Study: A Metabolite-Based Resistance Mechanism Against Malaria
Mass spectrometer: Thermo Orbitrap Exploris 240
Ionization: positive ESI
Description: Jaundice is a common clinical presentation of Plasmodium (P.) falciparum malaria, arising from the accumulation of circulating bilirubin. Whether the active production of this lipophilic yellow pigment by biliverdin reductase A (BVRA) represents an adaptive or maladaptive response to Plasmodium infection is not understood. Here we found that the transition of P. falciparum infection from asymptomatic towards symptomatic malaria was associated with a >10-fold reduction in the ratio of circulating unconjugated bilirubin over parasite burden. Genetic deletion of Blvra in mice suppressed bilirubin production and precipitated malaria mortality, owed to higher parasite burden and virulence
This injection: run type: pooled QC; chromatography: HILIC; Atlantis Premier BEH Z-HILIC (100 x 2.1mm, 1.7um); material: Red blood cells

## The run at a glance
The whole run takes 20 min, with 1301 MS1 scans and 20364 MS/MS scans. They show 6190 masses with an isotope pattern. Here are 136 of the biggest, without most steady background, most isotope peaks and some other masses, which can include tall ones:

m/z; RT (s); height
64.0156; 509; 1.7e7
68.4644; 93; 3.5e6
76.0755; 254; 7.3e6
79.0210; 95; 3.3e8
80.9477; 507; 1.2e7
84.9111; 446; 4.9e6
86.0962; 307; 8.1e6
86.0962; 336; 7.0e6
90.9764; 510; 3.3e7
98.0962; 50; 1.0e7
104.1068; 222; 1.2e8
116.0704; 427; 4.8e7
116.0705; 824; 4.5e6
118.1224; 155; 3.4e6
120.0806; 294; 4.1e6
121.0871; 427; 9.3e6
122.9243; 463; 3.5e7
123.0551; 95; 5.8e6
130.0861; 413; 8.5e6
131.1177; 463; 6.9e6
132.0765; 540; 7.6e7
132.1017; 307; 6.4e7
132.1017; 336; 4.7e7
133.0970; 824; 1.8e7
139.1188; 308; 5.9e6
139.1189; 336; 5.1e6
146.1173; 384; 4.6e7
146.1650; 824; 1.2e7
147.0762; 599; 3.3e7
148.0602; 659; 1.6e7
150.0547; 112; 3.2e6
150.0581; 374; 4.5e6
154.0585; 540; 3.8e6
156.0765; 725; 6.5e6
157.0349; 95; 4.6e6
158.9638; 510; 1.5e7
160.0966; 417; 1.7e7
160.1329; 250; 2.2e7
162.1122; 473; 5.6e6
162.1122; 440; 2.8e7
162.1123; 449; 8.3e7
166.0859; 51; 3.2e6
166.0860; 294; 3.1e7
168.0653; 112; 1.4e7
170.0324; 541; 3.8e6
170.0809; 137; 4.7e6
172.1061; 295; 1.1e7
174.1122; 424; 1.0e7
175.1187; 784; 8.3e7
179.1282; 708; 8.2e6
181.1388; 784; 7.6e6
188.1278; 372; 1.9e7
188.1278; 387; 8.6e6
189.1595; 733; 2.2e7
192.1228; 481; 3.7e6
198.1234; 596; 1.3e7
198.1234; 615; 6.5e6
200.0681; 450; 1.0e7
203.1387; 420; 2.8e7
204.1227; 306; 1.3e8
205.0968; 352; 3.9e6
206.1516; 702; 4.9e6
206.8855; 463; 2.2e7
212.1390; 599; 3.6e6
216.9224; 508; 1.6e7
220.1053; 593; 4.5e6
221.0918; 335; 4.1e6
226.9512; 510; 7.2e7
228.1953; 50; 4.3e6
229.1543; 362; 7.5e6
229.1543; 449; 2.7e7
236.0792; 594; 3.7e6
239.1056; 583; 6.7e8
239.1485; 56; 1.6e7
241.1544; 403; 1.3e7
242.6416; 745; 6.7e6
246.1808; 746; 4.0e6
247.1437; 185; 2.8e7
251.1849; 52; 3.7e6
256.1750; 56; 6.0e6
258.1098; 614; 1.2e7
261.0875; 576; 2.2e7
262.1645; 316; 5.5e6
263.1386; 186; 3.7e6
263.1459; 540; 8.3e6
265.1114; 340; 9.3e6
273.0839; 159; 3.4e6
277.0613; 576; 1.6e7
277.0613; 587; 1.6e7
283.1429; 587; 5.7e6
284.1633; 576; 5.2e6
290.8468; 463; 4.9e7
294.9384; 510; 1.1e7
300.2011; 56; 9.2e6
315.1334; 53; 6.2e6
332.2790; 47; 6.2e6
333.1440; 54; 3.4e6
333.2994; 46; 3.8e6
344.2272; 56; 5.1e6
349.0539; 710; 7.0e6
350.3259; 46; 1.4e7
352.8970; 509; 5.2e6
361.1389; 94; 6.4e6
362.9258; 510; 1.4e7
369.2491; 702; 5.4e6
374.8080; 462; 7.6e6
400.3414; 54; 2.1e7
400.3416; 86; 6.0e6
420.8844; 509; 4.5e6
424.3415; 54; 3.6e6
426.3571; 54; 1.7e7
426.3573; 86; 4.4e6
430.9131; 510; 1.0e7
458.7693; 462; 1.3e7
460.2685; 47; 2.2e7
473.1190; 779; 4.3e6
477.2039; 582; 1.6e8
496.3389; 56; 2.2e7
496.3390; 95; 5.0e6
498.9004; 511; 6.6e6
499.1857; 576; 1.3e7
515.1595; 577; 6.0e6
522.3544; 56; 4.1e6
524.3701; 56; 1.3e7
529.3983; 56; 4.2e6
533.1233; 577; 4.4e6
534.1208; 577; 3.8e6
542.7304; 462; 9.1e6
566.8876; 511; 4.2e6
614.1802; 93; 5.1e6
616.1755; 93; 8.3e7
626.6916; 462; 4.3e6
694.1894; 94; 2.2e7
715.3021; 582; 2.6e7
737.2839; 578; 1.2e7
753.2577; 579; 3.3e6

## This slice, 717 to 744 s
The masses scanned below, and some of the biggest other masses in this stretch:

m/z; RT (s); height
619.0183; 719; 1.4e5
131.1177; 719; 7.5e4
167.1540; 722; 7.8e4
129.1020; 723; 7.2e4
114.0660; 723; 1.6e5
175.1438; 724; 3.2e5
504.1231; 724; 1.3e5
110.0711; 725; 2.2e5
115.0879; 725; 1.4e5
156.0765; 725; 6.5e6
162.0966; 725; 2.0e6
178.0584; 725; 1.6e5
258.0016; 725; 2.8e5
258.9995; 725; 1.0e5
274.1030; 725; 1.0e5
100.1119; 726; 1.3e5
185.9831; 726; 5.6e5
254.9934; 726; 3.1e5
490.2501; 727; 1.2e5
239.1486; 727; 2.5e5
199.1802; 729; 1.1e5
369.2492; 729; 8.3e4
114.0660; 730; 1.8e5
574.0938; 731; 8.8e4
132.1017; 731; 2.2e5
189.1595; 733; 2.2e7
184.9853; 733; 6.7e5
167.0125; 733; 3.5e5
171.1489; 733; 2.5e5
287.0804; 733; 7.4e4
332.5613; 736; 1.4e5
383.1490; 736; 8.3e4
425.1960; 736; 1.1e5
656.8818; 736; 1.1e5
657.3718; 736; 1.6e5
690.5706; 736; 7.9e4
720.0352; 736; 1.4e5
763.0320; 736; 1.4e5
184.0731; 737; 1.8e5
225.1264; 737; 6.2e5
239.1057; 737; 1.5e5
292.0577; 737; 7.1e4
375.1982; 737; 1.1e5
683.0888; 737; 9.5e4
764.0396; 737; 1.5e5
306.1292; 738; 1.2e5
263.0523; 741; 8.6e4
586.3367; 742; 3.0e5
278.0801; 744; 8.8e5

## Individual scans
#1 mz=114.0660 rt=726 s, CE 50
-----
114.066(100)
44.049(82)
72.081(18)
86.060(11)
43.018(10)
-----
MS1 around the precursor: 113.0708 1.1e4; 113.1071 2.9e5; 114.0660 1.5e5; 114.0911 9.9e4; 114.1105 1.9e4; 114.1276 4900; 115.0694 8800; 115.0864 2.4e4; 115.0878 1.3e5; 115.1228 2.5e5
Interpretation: Fragments: 44.049 C2H6N+, 43.018 C2H3O+. [M+H]+ of C4H7N3O, probably Creatinine, CN1CC(=O)NC1=N. Class: Carboxylic acids and derivatives.
Ranked candidates for C4H7N3O [M+H]+:
Creatinine, CN1CC(=O)NC1=N 0.87
none of these 0.13

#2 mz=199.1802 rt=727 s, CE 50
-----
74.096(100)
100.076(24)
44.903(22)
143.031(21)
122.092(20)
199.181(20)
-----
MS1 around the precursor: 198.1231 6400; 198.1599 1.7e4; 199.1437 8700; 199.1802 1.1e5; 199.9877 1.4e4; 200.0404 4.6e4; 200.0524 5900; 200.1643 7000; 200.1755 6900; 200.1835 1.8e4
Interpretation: Fragments: 100.076 C5H10NO+, 74.096 C4H12N+. C11H23N2O+; most likely C11H22N2O as [M+H]+. No structure assigned. Class: Organic carbonic acids and derivatives.
Ranked candidates for C11H22N2O [M+H]+:
3-cyclohexyl-1,1-diethylurea, CCN(CC)C(=O)NC1CCCCC1 0.37
none of these 0.63

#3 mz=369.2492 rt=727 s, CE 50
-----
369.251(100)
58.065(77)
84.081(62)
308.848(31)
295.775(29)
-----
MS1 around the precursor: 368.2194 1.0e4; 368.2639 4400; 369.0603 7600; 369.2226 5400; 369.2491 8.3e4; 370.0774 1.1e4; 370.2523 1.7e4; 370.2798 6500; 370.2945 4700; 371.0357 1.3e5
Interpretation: Tentative composition C18H33N4O4+. A better scan would help confirm this.

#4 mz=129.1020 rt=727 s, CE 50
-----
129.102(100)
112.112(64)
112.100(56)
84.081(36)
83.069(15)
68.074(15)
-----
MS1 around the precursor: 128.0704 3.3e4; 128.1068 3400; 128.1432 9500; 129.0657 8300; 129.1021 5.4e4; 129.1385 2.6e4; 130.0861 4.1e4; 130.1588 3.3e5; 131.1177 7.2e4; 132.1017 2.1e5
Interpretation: Neutral losses: CH3NO to 84.081. The ion is C6H13N2O+. Possibly formed in the source.

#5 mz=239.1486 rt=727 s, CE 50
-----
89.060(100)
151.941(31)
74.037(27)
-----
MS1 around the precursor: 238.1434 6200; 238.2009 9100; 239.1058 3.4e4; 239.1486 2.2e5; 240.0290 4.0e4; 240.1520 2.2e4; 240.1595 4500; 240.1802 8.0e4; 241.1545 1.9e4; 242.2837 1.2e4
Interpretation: Tentatively pentaethylene glycol, OCCOCCOCCOCCOCCO (C10H22O6, [M+H]+).
Ranked candidates for C10H22O6 [M+H]+:
pentaethylene glycol, OCCOCCOCCOCCOCCO 0.50
none of these 0.50

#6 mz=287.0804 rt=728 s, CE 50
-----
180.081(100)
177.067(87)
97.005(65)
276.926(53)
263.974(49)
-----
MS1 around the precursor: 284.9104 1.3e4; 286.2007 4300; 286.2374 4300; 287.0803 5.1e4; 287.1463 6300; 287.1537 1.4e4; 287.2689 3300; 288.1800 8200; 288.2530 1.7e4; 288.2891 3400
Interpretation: Tentative composition C9H21O6P2+. A better scan would help confirm this.

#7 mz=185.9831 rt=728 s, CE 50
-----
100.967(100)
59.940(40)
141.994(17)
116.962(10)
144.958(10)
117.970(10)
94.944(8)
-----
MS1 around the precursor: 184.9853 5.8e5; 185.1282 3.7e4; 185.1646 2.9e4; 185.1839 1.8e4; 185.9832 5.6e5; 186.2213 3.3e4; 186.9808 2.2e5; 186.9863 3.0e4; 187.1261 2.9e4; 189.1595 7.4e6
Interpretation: Reads as inorganic or metal-containing ion.

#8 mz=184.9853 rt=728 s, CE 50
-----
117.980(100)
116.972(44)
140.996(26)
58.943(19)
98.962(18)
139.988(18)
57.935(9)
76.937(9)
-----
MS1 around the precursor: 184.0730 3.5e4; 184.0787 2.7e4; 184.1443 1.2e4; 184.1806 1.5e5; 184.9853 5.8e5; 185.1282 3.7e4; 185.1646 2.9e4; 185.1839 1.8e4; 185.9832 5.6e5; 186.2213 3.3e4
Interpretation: Reads as inorganic or metal-containing ion.

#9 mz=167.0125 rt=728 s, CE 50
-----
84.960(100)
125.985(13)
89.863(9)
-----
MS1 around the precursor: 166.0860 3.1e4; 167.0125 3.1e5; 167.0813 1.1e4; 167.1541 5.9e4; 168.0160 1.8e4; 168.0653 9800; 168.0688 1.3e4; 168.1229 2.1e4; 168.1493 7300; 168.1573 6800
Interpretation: Likely calcium adduct ion: CaC5H7N2O2+. A better scan would help confirm this.

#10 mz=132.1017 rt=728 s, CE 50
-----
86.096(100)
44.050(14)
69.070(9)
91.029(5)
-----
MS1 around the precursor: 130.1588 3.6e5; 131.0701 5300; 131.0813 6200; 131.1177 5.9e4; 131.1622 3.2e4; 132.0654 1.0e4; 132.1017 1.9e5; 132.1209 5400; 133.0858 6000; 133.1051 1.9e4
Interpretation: Neutral losses: CH2O2 to 86.096. Assigned ions: 86.096 C5H12N+, 69.070 C5H9+, 44.050 C2H6N+. Likely Leucine, CC(C)CC(N)C(=O)O or a close isomer (C6H13NO2, [M+H]+). Class: Carboxylic acids and derivatives.

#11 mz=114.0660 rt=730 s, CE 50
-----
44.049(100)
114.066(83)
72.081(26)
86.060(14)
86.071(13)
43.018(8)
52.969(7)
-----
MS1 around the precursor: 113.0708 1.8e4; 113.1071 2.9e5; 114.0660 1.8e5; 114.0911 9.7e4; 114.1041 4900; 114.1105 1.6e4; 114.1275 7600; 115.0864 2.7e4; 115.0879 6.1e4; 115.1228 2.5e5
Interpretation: Neutral losses: CO to 86.071. Fragments: 86.071 C3H8N3+, 44.049 C2H6N+, 43.018 C2H3O+. [M+H]+ of C4H7N3O, probably Creatinine, CN1CC(=O)NC1=N.
Ranked candidates for C4H7N3O [M+H]+:
Creatinine, CN1CC(=O)NC1=N 0.87
none of these 0.13

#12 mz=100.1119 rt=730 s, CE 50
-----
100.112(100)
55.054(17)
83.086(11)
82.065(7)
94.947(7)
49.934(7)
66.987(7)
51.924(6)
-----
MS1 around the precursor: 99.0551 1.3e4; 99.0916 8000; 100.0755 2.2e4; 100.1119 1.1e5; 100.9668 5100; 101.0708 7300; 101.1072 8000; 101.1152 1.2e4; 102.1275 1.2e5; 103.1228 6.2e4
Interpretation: Neutral losses: NH3 to 83.086, C2H7N to 55.054. Fragment formulas: 83.086 C6H11+, 55.054 C4H7+. The ion is C6H14N+.

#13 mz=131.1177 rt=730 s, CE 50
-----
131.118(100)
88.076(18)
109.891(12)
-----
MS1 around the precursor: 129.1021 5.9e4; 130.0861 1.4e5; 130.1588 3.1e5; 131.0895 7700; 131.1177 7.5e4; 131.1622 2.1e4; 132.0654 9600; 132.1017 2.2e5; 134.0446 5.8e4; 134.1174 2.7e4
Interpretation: C6H15N2O+; most likely C6H14N2O as [M+H]+. No structure assigned. A better scan would help confirm this.
Ranked candidates for C6H14N2O [M+H]+:
1-Piperazineethanol, OCCN1CCNCC1 0.23
none of these 0.77

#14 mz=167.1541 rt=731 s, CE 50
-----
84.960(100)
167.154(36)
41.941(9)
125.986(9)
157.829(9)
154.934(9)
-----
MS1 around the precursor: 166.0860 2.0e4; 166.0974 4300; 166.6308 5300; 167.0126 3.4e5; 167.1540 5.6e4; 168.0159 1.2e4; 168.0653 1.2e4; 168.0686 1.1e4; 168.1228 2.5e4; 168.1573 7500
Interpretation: Tentative composition C10H19N2+. Some main peaks are unassigned, so the spectrum may be mixed. The spectrum may be mixed.

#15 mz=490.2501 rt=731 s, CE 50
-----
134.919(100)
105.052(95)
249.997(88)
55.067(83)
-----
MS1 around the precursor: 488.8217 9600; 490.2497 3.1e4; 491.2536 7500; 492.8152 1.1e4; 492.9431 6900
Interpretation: The ion is C20H36N5O9+. Class: Polypeptides. A better scan would help confirm this.

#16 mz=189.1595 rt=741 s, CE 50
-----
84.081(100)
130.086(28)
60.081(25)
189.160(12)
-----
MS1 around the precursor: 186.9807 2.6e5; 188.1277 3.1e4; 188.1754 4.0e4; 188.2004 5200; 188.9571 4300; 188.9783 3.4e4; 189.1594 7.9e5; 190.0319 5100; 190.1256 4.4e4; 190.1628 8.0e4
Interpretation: Assigned product ions: 130.086 C6H12NO2+, 84.081 C5H10N+. The ion is C9H21N2O2+.

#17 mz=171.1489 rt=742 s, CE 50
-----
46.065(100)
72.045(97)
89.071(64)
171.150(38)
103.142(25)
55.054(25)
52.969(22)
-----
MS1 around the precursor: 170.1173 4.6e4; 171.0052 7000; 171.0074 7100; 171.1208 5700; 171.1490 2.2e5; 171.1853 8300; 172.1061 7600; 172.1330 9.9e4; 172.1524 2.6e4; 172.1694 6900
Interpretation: Assigned ions: 72.045 C3H6NO+, 46.065 C2H8N+. [M+H]+ of C9H18N2O: 3-Cyclohexyl-1,1-dimethylurea, CN(C)C(=O)NC1CCCCC1. Class: Organic carbonic acids and derivatives.
Ranked candidates for C9H18N2O [M+H]+:
3-Cyclohexyl-1,1-dimethylurea, CN(C)C(=O)NC1CCCCC1 0.90
none of these 0.10

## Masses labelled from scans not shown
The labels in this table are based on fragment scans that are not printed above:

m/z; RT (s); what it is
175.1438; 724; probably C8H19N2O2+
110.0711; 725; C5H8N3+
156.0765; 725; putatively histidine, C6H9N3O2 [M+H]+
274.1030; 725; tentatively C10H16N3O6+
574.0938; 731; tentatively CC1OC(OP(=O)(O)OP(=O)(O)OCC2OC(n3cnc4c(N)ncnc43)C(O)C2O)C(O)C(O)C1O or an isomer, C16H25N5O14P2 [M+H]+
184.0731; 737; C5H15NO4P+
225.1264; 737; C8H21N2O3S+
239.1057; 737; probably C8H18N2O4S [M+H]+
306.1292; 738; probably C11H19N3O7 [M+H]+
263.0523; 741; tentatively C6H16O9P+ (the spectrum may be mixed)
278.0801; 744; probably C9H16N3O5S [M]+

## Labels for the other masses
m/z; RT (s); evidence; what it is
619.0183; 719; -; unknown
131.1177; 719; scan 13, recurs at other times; probably C6H14N2O [M+H]+ (perhaps background, or a peak's tail)
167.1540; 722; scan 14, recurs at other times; tentatively C10H19N2+ (the spectrum may be mixed) (perhaps background, or a peak's tail)
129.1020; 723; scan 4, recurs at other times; probably C6H13N2O+ (perhaps background, or a peak's tail)
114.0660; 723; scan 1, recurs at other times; likely Creatinine, C4H7N3O [M+H]+ (perhaps background, or a peak's tail)
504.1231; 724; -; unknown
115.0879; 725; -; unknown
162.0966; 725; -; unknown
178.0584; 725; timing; probably [M+Na]+ of the molecule that gives 156.0765 (putatively histidine)
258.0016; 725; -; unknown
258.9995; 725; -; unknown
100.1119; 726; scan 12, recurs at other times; probably C6H14N+ (perhaps background, or a peak's tail)
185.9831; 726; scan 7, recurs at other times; probably an inorganic or metal-containing ion (perhaps background, or a peak's tail)
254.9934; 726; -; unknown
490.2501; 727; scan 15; probably C20H36N5O9+
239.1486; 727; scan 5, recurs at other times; tentatively pentaethylene glycol, C10H22O6 [M+H]+, usually a lab contaminant (perhaps background, or a peak's tail)
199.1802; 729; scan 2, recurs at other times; probably C11H22N2O [M+H]+ (perhaps background, or a peak's tail)
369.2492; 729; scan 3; tentatively C18H33N4O4+
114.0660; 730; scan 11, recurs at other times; likely Creatinine, C4H7N3O [M+H]+ (perhaps background, or a peak's tail)
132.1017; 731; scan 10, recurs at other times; likely Leucine or an isomer, C6H13NO2 [M+H]+ (perhaps background, or a peak's tail)
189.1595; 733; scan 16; C9H21N2O2+
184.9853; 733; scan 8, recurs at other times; probably an inorganic or metal-containing ion (perhaps background, or a peak's tail)
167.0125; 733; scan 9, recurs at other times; probably a calcium adduct ion (perhaps background, or a peak's tail)
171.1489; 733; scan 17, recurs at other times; 3-Cyclohexyl-1,1-dimethylurea, C9H18N2O [M+H]+ (perhaps background, or a peak's tail)
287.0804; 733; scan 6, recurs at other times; tentatively C9H21O6P2+ (perhaps background, or a peak's tail)
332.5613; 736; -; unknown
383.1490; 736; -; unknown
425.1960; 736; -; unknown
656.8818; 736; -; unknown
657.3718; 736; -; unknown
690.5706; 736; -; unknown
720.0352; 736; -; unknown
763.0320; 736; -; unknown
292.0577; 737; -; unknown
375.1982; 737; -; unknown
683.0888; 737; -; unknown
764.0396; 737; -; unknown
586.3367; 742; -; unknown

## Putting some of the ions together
- At 725 s, 2 masses probably come from one molecule, putatively histidine (C6H9N3O2): 156.0765 [M+H]+ and 178.0584 [M+Na]+.